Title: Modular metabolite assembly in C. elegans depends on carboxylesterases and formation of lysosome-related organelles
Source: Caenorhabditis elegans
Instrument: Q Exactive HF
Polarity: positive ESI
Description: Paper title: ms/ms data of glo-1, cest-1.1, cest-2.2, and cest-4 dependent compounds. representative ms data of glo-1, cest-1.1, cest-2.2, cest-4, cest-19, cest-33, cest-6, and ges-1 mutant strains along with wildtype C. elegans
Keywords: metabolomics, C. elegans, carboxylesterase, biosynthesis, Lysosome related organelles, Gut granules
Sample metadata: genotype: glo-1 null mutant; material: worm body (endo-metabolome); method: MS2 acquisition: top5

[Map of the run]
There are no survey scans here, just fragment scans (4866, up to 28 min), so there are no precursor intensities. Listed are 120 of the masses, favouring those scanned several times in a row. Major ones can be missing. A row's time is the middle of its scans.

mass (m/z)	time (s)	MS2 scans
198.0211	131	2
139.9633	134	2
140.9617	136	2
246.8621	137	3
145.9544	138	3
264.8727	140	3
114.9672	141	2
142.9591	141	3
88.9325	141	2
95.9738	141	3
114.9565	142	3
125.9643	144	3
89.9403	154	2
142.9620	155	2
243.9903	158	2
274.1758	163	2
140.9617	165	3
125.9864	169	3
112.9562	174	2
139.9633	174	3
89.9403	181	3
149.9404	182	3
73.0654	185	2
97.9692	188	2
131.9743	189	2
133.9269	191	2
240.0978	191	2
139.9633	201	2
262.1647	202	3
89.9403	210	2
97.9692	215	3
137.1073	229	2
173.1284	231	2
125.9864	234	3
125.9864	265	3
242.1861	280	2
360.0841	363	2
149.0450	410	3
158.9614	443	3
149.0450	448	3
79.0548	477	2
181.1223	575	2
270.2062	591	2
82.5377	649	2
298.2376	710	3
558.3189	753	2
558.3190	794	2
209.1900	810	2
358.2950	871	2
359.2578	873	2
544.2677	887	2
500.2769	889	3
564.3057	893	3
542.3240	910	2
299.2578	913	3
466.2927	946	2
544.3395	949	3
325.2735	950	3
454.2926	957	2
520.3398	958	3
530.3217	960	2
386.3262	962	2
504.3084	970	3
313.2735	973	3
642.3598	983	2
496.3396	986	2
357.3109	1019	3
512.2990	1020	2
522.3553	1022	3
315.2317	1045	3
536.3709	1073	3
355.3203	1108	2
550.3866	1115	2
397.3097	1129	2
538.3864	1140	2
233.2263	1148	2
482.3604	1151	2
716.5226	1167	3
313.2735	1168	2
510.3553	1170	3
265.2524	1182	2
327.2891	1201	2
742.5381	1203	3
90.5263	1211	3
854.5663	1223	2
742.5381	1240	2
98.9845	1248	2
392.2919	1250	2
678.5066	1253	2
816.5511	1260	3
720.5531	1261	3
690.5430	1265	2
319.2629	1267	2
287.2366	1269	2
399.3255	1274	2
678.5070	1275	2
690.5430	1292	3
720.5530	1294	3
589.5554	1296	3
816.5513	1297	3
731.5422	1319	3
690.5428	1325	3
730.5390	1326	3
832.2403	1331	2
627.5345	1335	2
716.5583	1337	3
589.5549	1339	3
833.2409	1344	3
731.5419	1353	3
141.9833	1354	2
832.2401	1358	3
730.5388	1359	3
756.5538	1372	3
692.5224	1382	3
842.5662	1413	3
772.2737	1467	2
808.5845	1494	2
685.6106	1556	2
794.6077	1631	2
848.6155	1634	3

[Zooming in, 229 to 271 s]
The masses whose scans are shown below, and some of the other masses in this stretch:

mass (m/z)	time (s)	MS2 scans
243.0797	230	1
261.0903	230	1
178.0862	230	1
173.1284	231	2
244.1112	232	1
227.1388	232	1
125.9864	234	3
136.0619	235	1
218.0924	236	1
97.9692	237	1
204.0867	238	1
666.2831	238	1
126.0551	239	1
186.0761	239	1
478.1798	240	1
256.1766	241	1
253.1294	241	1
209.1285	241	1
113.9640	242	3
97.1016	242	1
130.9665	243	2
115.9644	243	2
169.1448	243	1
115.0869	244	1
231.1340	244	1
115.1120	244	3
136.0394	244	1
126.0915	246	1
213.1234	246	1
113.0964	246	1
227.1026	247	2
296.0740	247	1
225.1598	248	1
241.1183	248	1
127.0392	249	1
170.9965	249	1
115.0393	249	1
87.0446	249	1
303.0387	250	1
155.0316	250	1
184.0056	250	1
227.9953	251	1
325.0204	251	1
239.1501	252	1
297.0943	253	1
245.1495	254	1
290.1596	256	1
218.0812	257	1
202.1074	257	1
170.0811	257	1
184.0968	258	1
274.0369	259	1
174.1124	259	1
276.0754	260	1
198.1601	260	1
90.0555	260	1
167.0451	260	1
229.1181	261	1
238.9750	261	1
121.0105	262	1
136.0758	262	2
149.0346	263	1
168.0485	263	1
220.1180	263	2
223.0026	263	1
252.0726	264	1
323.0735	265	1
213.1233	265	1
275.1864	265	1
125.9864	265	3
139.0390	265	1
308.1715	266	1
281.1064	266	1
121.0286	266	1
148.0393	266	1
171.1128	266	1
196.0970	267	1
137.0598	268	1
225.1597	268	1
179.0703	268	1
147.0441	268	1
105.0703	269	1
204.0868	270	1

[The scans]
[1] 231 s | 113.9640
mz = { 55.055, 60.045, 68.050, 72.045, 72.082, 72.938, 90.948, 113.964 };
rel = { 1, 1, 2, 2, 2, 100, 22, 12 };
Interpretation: Likely iron adduct ion: FeC2H4NO+.

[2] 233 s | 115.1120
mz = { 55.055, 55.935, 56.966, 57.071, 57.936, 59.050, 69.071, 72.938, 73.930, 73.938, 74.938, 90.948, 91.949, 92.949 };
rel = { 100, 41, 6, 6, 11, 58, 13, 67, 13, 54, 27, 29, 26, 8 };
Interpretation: C7H15O+; most likely C7H14O as [M+H]+. No structure assigned. Much of the strong signal is not assigned to this ion.

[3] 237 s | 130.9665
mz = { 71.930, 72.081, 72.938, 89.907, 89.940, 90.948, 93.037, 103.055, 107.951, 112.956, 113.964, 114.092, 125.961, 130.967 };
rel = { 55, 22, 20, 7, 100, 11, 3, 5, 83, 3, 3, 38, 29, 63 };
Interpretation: Reads as inorganic or metal-containing ion.

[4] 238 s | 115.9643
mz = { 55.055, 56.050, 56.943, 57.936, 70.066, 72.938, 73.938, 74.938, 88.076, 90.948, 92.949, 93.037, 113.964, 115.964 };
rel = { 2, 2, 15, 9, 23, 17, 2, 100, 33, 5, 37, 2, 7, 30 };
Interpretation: Likely nickel adduct ion: NiC2H4NO+.

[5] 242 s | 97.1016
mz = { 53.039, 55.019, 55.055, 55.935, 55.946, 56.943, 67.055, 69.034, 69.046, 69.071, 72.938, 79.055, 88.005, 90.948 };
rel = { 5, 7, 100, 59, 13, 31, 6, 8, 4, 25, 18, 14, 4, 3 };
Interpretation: Ion formula probably C7H13+. This ion alone may not settle the call.

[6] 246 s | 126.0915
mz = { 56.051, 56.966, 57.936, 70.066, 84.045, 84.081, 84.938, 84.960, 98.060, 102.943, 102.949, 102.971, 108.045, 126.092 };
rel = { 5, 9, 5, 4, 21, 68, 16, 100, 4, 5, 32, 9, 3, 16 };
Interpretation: The ion is C7H12NO+. Possibly formed in the source. Much of the strong signal is not assigned to this ion.

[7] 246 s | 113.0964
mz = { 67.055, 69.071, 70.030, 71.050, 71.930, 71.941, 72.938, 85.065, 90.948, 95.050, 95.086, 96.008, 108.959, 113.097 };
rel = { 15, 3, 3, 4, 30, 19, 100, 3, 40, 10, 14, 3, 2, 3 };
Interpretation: Ion formula probably C7H13O+. Much of the strong signal is not assigned to this ion.

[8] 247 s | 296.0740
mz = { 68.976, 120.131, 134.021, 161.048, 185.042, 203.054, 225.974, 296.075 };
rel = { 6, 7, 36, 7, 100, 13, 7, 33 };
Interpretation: Ion formula probably C11H15NNaO7+.
Peak assignments:
- 134.021: C5H5NNaO2+
- 185.042: C6H10NaO5+
- 203.054: C6H12NaO6+ (C5H3NO lost)
- 296.075: C11H15NNaO7+ (precursor)
Candidates for C11H15NO7 [M+Na]+, with the chance of each:
- O=C(OC1OC(CO)C(O)C(O)C1O)c1ccc[nH]1, p=17%
- OCC1OC(ON=Cc2ccoc2)C(O)C(O)C1O, p=11%
- OCC1OC(ON=Cc2ccco2)C(O)C(O)C1O, p=9%
- O=c1ccccn1OC1OC(CO)C(O)C(O)C1O, p=8%
- none of these, p=55%

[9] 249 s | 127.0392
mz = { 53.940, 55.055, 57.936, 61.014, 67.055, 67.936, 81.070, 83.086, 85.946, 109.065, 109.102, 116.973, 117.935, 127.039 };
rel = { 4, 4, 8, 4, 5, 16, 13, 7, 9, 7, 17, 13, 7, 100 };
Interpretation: Ion formula probably C6H7O3+. Possibly formed in the source.

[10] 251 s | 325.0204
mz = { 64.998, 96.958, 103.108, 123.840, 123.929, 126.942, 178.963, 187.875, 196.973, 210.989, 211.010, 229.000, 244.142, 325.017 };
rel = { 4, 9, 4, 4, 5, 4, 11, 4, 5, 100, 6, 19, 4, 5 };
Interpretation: Precursor loses C6H10O4 to 178.963. Candidate ion formulas, none certain: C14H13O5S2+, score 0.10.

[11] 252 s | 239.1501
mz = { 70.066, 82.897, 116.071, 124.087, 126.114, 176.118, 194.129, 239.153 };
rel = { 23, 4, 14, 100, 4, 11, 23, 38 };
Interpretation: Likely 2-amino-5-[(4,6-dimethylpyrimidin-2-yl)amino]pentanoic acid, Cc1cc(C)nc(NCCCC(N)C(=O)O)n1 (C11H18N4O2, [M+H]+).
Peak assignments:
- 70.066: C4H8N+
- 116.071: C5H10NO2+ (piece *CCCC(N)C(=O)O)
- 124.087: C6H10N3+ (piece *Nc1nc(C)cc(C)n1)
- 176.118: C10H14N3+ (CH5NO2 lost)
- 194.129: C10H16N3O+ (CH3NO lost)
- 239.153: C11H19N4O2+ (precursor)
Candidates for C11H18N4O2 [M+H]+, with the chance of each:
- 2-amino-5-[(4,6-dimethylpyrimidin-2-yl)amino]pentanoic acid, Cc1cc(C)nc(NCCCC(N)C(=O)O)n1, p=74%
- none of these, p=26%

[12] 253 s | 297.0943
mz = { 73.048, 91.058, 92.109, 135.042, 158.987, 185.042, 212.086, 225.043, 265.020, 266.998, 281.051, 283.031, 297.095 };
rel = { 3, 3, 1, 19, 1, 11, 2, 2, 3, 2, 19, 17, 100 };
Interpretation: Ion formula probably C12H18NaO7+.

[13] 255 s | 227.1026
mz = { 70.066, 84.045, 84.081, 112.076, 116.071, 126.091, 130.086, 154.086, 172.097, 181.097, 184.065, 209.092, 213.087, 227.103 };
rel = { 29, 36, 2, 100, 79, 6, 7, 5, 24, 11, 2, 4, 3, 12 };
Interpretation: [M+H]+ of C10H14N2O4; a weak lead is PyroGlu-Pro, O=C1CCC(C(=O)N2CCCC2C(=O)O)N1 or something close to it.
Peak assignments:
- 70.066: C4H8N+
- 84.045: C4H6NO+
- 112.076: C6H10NO+
- 116.071: C5H10NO2+
- 126.091: C7H12NO+
- 130.086: C6H12NO2+ (C4H3NO2 lost)
- 154.086: C8H12NO2+ (C2H3NO2 lost)
- 172.097: C8H14NO3+ (C2HNO lost)
- 227.103: C10H15N2O4+ (precursor)
Candidates for C10H14N2O4 [M+H]+, with the chance of each:
- PyroGlu-Pro, O=C1CCC(C(=O)N2CCCC2C(=O)O)N1, p=27%
- CC1=NC(C(=O)N2CCCC2C(=O)O)CO1, p=5%
- none of these, p=68%

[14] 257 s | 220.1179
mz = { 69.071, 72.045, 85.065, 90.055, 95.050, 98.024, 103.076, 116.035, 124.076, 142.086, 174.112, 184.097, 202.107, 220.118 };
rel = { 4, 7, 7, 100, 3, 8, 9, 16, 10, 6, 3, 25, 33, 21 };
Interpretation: C9H18NO5+; most likely C9H17NO5 as [M+H]+. No structure assigned.
Peak assignments:
- 72.045: C3H6NO+
- 85.065: C5H9O+
- 90.055: C3H8NO2+
- 98.024: C4H4NO2+
- 103.076: C5H11O2+
- 116.035: C4H6NO3+
- 124.076: C7H10NO+
- 142.086: C7H12NO2+ (C2H6O3 lost)
- 184.097: C9H14NO3+ (2 H2O lost)
- 202.107: C9H16NO4+ (H2O lost)
- 220.118: C9H18NO5+ (precursor)
Candidates for C9H17NO5 [M+H]+, with the chance of each:
- pantothenic acid, CC(C)(CO)C(O)C(=O)NCCC(=O)O, p=43%
- none of these, p=57%

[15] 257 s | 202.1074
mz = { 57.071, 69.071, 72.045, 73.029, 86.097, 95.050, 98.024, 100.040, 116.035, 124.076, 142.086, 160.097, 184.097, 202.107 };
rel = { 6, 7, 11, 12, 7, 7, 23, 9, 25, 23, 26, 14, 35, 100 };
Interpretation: The ion is C9H16NO4+. Class: Organooxygen compounds.
Peak assignments:
- 57.071: C4H9+
- 69.071: C5H9+
- 72.045: C3H6NO+
- 73.029: C3H5O2+
- 86.097: C5H12N+
- 95.050: C6H7O+
- 98.024: C4H4NO2+
- 100.040: C4H6NO2+
- 116.035: C4H6NO3+ (C5H10O lost)
- 124.076: C7H10NO+ (C2H6O3 lost)
- 142.086: C7H12NO2+ (C2H4O2 lost)
- 160.097: C7H14NO3+ (C2H2O lost)
- 184.097: C9H14NO3+ (H2O lost)
- 202.107: C9H16NO4+ (precursor)

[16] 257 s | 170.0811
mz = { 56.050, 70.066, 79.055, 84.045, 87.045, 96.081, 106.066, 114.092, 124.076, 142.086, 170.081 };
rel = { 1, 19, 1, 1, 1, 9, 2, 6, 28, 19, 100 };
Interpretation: The ion is C8H12NO3+.
Peak assignments:
- 56.050: C3H6N+
- 70.066: C4H8N+
- 96.081: C6H10N+ (C2H2O3 lost)
- 106.066: C7H8N+ (CH2O2 + H2O lost)
- 114.092: C6H12NO+ (C2O2 lost)
- 124.076: C7H10NO+ (CH2O2 lost)
- 142.086: C7H12NO2+ (CO lost)
- 170.081: C8H12NO3+ (precursor)
Candidates for C8H11NO3 [M+H]+, with the chance of each:
- CC1OC(=O)C2CCCN2C1=O, p=13%
- none of these, p=87%

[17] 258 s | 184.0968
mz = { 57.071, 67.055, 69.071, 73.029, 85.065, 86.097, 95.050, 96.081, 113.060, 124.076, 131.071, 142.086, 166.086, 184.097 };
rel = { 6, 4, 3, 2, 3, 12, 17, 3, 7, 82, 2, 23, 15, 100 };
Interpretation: The ion is C9H14NO3+.
Peak assignments:
- 57.071: C4H9+
- 67.055: C5H7+
- 86.097: C5H12N+ (C4H2O3 lost)
- 95.050: C6H7O+ (C3H7NO2 lost)
- 96.081: C6H10N+ (C3H4O3 lost)
- 113.060: C6H9O2+ (C3H5NO lost)
- 124.076: C7H10NO+ (C2H4O2 lost)
- 142.086: C7H12NO2+ (C2H2O lost)
- 166.086: C9H12NO2+ (H2O lost)
- 184.097: C9H14NO3+ (precursor)

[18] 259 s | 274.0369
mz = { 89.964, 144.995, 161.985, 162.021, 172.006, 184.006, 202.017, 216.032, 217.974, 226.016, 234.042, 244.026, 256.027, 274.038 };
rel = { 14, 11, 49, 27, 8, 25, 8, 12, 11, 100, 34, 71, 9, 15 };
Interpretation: Precursor loses CH2O to 244.026, C4H8 to 217.974, C5H7NO3 to 144.995.

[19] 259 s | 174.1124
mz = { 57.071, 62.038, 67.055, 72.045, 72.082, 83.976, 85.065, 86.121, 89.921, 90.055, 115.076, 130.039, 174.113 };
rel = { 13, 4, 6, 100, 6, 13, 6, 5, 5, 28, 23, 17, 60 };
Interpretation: C8H16NO3+; most likely C8H15NO3 as [M+H]+. No structure assigned.
Peak assignments:
- 57.071: C4H9+
- 67.055: C5H7+
- 72.045: C3H6NO+
- 72.082: C4H10N+
- 85.065: C5H9O+ (C3H7NO2 lost)
- 90.055: C3H8NO2+ (C5H8O lost)
- 115.076: C6H11O2+ (C2H5NO lost)
- 174.113: C8H16NO3+ (precursor)

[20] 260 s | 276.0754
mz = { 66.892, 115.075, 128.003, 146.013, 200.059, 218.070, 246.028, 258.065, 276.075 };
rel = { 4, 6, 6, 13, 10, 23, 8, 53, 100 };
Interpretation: Reads as metal adduct ion.

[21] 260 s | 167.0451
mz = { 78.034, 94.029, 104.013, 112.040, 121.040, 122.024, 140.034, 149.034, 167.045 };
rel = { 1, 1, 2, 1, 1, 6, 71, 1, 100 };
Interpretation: [M+H]+ of C7H6N2O3; best candidate, uncertain: 6-carbamoylpyridine-2-carboxylic acid, NC(=O)c1cccc(C(=O)O)n1. Class: Pyridines and derivatives.
Peak assignments:
- 122.024: C6H4NO2+ (CH3NO lost)
- 140.034: C6H6NO3+ (HCN lost)
- 167.045: C7H7N2O3+ (precursor)
Candidates for C7H6N2O3 [M+H]+, with the chance of each:
- 6-carbamoylpyridine-2-carboxylic acid, NC(=O)c1cccc(C(=O)O)n1, p=55%
- none of these, p=45%

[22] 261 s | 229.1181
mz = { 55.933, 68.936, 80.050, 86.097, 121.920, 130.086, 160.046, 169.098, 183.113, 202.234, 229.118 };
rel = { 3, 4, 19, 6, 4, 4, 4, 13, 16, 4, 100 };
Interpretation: C10H17N2O4+; most likely C10H16N2O4 as [M+H]+. No structure assigned.
Peak assignments:
- 80.050: C5H6N+
- 86.097: C5H12N+
- 130.086: C6H12NO2+ (C4H5NO2 lost)
- 169.098: C8H13N2O2+ (C2H4O2 lost)
- 183.113: C9H15N2O2+ (CH2O2 lost)
- 229.118: C10H17N2O4+ (precursor)

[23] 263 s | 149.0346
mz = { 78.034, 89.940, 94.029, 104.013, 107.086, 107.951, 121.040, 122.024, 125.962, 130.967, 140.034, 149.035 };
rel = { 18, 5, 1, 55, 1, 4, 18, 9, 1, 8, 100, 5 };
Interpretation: Comes out with scan 21, and together they fit one molecule, C7H6N2O3, as [M+H]+ there and [M+H-H2O]+ here. The ion is then C7H5N2O2+.

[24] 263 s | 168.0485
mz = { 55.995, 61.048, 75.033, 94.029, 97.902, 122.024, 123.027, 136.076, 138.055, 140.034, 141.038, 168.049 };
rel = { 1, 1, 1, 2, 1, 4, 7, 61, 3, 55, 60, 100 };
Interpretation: The ion is C7H7N2O3+. The selected precursor is its M+1 isotope peak.

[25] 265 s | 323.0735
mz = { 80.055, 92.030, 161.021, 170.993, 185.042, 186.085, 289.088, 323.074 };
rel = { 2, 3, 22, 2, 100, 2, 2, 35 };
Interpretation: C13H16NaO8+; most likely C13H16O8 as [M+Na]+. No structure assigned.
Peak assignments:
- 161.021: C7H6NaO3+
- 185.042: C6H10NaO5+
- 323.074: C13H16NaO8+ (precursor)
Candidates for C13H16O8 [M+Na]+, with the chance of each:
- Benzoic acid + 1O, O-Hex, O=C(O)c1ccccc1OC1OC(CO)C(O)C(O)C1O, p=45%
- 1-(4-Hydroxybenzoyl)glucose, O=C(OC1OC(CO)C(O)C(O)C1O)c1ccc(O)cc1, p=7%
- O=C(O)c1cccc(OC2OC(CO)C(O)C(O)C2O)c1, p=3%
- glucosyl salicylate, O=C(OC1OC(CO)C(O)C(O)C1O)c1ccccc1O, p=3%
- none of these, p=42%

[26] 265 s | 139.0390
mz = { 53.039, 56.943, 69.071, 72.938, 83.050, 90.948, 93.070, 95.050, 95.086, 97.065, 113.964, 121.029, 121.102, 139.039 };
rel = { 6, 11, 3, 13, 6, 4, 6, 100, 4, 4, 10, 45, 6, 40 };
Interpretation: C7H7O3+; most likely C7H6O3 as [M+H]+. No structure assigned.
Peak assignments:
- 53.039: C4H5+ (C3H2O3 lost)
- 83.050: C5H7O+ (C2O2 lost)
- 95.050: C6H7O+ (CO2 lost)
- 121.029: C7H5O2+ (H2O lost)
- 139.039: C7H7O3+ (precursor)
Candidates for C7H6O3 [M+H]+, with the chance of each:
- 4-Hydroxybenzoic acid, O=C(O)c1ccc(O)cc1, p=12%
- 3-hydroxybenzoic acid, O=C(O)c1cccc(O)c1, p=5%
- none of these, p=83%

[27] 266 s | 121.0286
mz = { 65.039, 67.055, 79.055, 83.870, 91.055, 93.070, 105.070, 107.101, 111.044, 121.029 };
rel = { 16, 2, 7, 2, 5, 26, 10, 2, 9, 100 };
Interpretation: The ion is C7H5O2+.

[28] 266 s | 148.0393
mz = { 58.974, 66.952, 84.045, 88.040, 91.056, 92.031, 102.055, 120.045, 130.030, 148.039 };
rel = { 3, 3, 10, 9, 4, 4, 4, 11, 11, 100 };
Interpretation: The ion is C8H6NO2+.

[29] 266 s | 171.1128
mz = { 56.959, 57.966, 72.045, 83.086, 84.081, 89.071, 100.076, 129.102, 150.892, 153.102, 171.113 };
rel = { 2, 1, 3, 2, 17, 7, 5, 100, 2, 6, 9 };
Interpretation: C8H15N2O2+; most likely C8H14N2O2 as [M+H]+. No structure assigned. Class: Carboxylic acids and derivatives.
Peak assignments:
- 84.081: C5H10N+ (C3H5NO2 lost)
- 89.071: C3H9N2O+ (C5H6O lost)
- 100.076: C5H10NO+ (C3H5NO lost)
- 129.102: C6H13N2O+ (C2H2O lost)
- 153.102: C8H13N2O+ (H2O lost)
- 171.113: C8H15N2O2+ (precursor)
Candidates, with the chance of each:
- N-(2-oxoazepan-3-yl)acetamide, CC(=O)NC1CCCCNC1=O as [M+H]+, p=35%
- N-[(3R)-1-methyl-2-oxopiperidin-3-yl]acetamide, CC(=O)NC1CCCN(C)C1=O as [M+H]+, p=13%
- N-alpha-acetyllysine, CC(=O)NC(CCCCN)C(=O)O as [M+H-H2O]+, p=7%
- none of these, p=45%

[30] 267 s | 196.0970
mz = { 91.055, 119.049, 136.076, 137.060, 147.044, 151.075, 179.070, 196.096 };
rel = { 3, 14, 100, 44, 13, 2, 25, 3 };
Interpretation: C10H13NO3, seen as [M+H]+. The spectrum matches Tyrosine methyl ester, COC(=O)C(N)Cc1ccc(O)cc1 (MSI level 2).
Peak assignments:
- 91.055: C7H7+ benzyl/tropylium
- 119.049: C8H7O+ (C2H7NO2 lost)
- 136.076: C8H10NO+ tyrosine immonium
- 137.060: C8H9O2+ (C2H5NO lost)
- 147.044: C9H7O2+
- 151.075: C9H11O2+ (CH3NO lost)
- 179.070: C10H11O3+ (NH3 lost)
- 196.096: C10H14NO3+ (precursor)

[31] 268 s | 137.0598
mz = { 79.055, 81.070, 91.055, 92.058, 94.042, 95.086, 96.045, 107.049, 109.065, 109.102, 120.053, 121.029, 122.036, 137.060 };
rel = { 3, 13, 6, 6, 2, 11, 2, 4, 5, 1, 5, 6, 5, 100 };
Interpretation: The ion is C8H9O2+.
Peak assignments:
- 79.055: C6H7+ (C2H2O2 lost)
- 81.070: C6H9+ (C2O2 lost)
- 91.055: C7H7+ (CH2O2 lost)
- 94.042: C6H6O+•
- 107.049: C7H7O+ (CH2O lost)
- 109.065: C7H9O+ (CO lost)
- 121.029: C7H5O2+ (CH4 lost)
- 122.036: C7H6O2+•
- 137.060: C8H9O2+ (precursor)

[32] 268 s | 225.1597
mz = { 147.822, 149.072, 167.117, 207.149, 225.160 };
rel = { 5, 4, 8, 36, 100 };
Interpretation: C12H21N2O2+; most likely C12H20N2O2 as [M+H]+. No structure assigned.
Peak assignments:
- 207.149: C12H19N2O+ (H2O lost)
- 225.160: C12H21N2O2+ (precursor)
Candidates for C12H20N2O2 [M+H]+, with the chance of each:
- Deoxyneo-beta-hydroxyaspergillic acid, CC(C)Cc1ncc(CC(C)(C)O)[nH]c1=O, p=24%
- none of these, p=76%

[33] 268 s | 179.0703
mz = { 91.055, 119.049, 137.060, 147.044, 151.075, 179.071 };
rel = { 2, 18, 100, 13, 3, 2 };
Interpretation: Elutes with scan 30, and together they fit one molecule, C10H13NO3, as [M+H]+ there and [M+H-NH3]+ here. That would make the ion C10H11O3+.
Peak assignments:
- 119.049: C8H7O+ (C2H4O2 lost)
- 137.060: C8H9O2+ (C2H2O lost)
- 147.044: C9H7O2+ (CH4O lost)
- 179.071: C10H11O3+ (precursor)
Candidates for C10H12O4 [M+H-H2O]+, with the chance of each:
- 4Hydroxy3MEthoxyPhenylPropionic acid, COc1cc(CCC(=O)O)ccc1O, p=28%
- COc1ccc(CCC(=O)O)cc1O, p=8%
- none of these, p=64%

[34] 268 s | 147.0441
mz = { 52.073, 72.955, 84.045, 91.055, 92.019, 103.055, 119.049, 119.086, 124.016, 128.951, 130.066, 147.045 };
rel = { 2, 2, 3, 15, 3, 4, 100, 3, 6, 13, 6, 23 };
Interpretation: The ion is C9H7O2+.
Peak assignments:
- 91.055: C7H7+ (C2O2 lost)
- 119.049: C8H7O+ (CO lost)
- 147.045: C9H7O2+ (precursor)

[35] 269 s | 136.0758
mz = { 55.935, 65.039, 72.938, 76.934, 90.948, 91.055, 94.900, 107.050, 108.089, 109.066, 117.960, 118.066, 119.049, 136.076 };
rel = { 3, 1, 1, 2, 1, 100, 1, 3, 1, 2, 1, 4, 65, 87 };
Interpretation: The ion is C8H10NO+. Possibly formed in the source.
Peak assignments:
- 91.055: C7H7+ (CH3NO lost)
- 119.049: C8H7O+ (NH3 lost)
- 136.076: C8H10NO+ (precursor)

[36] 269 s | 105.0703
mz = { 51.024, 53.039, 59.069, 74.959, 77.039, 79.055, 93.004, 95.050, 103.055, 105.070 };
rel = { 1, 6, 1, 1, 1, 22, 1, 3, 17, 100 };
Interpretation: The ion is C8H9+.
Peak assignments:
- 51.024: C4H3+ (C4H6 lost)
- 53.039: C4H5+ (C4H4 lost)
- 79.055: C6H7+ (C2H2 lost)
- 105.070: C8H9+ (precursor)

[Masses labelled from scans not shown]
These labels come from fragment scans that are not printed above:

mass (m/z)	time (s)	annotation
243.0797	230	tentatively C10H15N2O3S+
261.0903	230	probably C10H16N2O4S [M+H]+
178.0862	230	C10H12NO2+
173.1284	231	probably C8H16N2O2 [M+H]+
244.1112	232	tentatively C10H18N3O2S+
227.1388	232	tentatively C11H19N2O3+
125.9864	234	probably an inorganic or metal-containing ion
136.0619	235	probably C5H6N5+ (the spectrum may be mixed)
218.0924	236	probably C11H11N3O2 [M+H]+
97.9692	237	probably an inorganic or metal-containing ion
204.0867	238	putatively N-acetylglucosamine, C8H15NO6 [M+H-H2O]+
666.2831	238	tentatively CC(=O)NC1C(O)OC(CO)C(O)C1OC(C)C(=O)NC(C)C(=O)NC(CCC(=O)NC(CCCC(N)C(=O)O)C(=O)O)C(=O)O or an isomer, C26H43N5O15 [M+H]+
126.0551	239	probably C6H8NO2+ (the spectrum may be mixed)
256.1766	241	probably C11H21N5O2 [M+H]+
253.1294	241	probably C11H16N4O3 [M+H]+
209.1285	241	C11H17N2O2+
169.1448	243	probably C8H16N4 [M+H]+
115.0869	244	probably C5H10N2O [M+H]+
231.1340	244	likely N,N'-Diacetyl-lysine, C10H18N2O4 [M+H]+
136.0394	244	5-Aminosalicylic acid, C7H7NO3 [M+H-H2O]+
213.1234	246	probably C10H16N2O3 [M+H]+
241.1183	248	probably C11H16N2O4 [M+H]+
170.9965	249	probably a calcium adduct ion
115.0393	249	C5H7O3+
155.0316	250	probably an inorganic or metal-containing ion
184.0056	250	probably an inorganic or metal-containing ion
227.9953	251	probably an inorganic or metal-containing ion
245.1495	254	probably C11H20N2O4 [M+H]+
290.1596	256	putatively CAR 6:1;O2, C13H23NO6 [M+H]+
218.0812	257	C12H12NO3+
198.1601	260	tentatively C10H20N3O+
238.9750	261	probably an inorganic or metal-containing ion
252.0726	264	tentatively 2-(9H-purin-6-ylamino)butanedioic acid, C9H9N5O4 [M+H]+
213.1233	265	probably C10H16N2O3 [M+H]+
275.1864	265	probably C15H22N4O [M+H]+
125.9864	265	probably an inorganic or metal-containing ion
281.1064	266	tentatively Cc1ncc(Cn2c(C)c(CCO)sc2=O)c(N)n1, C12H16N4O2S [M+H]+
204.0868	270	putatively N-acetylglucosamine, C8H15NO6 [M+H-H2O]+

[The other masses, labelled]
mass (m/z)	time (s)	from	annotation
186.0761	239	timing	probably [M+H-2H2O]+ of the molecule that gives 204.0867 (putatively N-acetylglucosamine)
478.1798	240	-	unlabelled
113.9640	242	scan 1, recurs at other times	probably an iron adduct ion (perhaps background, or a peak's tail)
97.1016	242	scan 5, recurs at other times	tentatively C7H13+ (perhaps background, or a peak's tail)
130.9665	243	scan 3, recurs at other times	probably an inorganic or metal-containing ion (perhaps background, or a peak's tail)
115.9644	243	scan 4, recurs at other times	probably a nickel adduct ion (perhaps background, or a peak's tail)
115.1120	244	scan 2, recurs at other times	probably C7H14O [M+H]+ (the spectrum may be mixed) (perhaps background, or a peak's tail)
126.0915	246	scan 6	probably C7H12NO+ (the spectrum may be mixed)
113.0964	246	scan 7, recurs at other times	tentatively C7H13O+ (the spectrum may be mixed) (perhaps background, or a peak's tail)
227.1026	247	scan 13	tentatively PyroGlu-Pro or an isomer, C10H14N2O4 [M+H]+
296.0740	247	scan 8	tentatively C11H15NNaO7+
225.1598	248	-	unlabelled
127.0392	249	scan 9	tentatively C6H7O3+
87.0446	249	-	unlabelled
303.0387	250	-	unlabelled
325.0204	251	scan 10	unlabelled
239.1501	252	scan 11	likely 2-amino-5-[(4,6-dimethylpyrimidin-2-yl)amino]pentanoic acid, C11H18N4O2 [M+H]+
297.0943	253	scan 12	tentatively C12H18NaO7+
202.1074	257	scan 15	C9H16NO4+
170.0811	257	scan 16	C8H12NO3+
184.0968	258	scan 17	C9H14NO3+
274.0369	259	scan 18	unlabelled
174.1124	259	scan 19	probably C8H15NO3 [M+H]+
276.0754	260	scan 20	probably a metal adduct ion
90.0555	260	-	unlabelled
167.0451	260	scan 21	tentatively 6-carbamoylpyridine-2-carboxylic acid, C7H6N2O3 [M+H]+
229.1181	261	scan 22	probably C10H16N2O4 [M+H]+
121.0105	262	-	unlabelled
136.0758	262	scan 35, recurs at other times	C8H10NO+ (perhaps background, or a peak's tail)
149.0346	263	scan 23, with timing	probably [M+H-H2O]+ of the molecule that gives 167.0451 (tentatively 6-carbamoylpyridine-2-carboxylic acid)
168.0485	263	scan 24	perhaps an isotope peak of C7H7N2O3+
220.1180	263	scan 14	probably C9H17NO5 [M+H]+
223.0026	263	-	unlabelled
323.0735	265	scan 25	probably C13H16O8 [M+Na]+
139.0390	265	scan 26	probably C7H6O3 [M+H]+
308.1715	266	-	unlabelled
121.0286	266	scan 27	probably C7H5O2+
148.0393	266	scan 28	probably C8H6NO2+
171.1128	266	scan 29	probably C8H14N2O2 [M+H]+
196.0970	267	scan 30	putatively Tyrosine methyl ester, C10H13NO3 [M+H]+
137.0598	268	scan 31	C8H9O2+
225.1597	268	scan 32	probably C12H20N2O2 [M+H]+
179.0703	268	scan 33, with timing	probably [M+H-NH3]+ of the molecule that gives 196.0970 (putatively Tyrosine methyl ester)
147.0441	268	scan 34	C9H7O2+
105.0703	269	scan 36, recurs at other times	C8H9+ (perhaps background, or a peak's tail)

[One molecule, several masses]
- At 238 s, 2 masses probably come from one molecule, putatively N-acetylglucosamine (C8H15NO6): 204.0867 [M+H-H2O]+ and 186.0761 [M+H-2H2O]+.
- At 260 s, 2 masses probably come from one molecule, tentatively 6-carbamoylpyridine-2-carboxylic acid (C7H6N2O3): 167.0451 [M+H]+ and 149.0346 [M+H-H2O]+.
- At 267 s, 2 masses probably come from one molecule, putatively Tyrosine methyl ester (C10H13NO3): 196.0970 [M+H]+ and 179.0703 [M+H-NH3]+.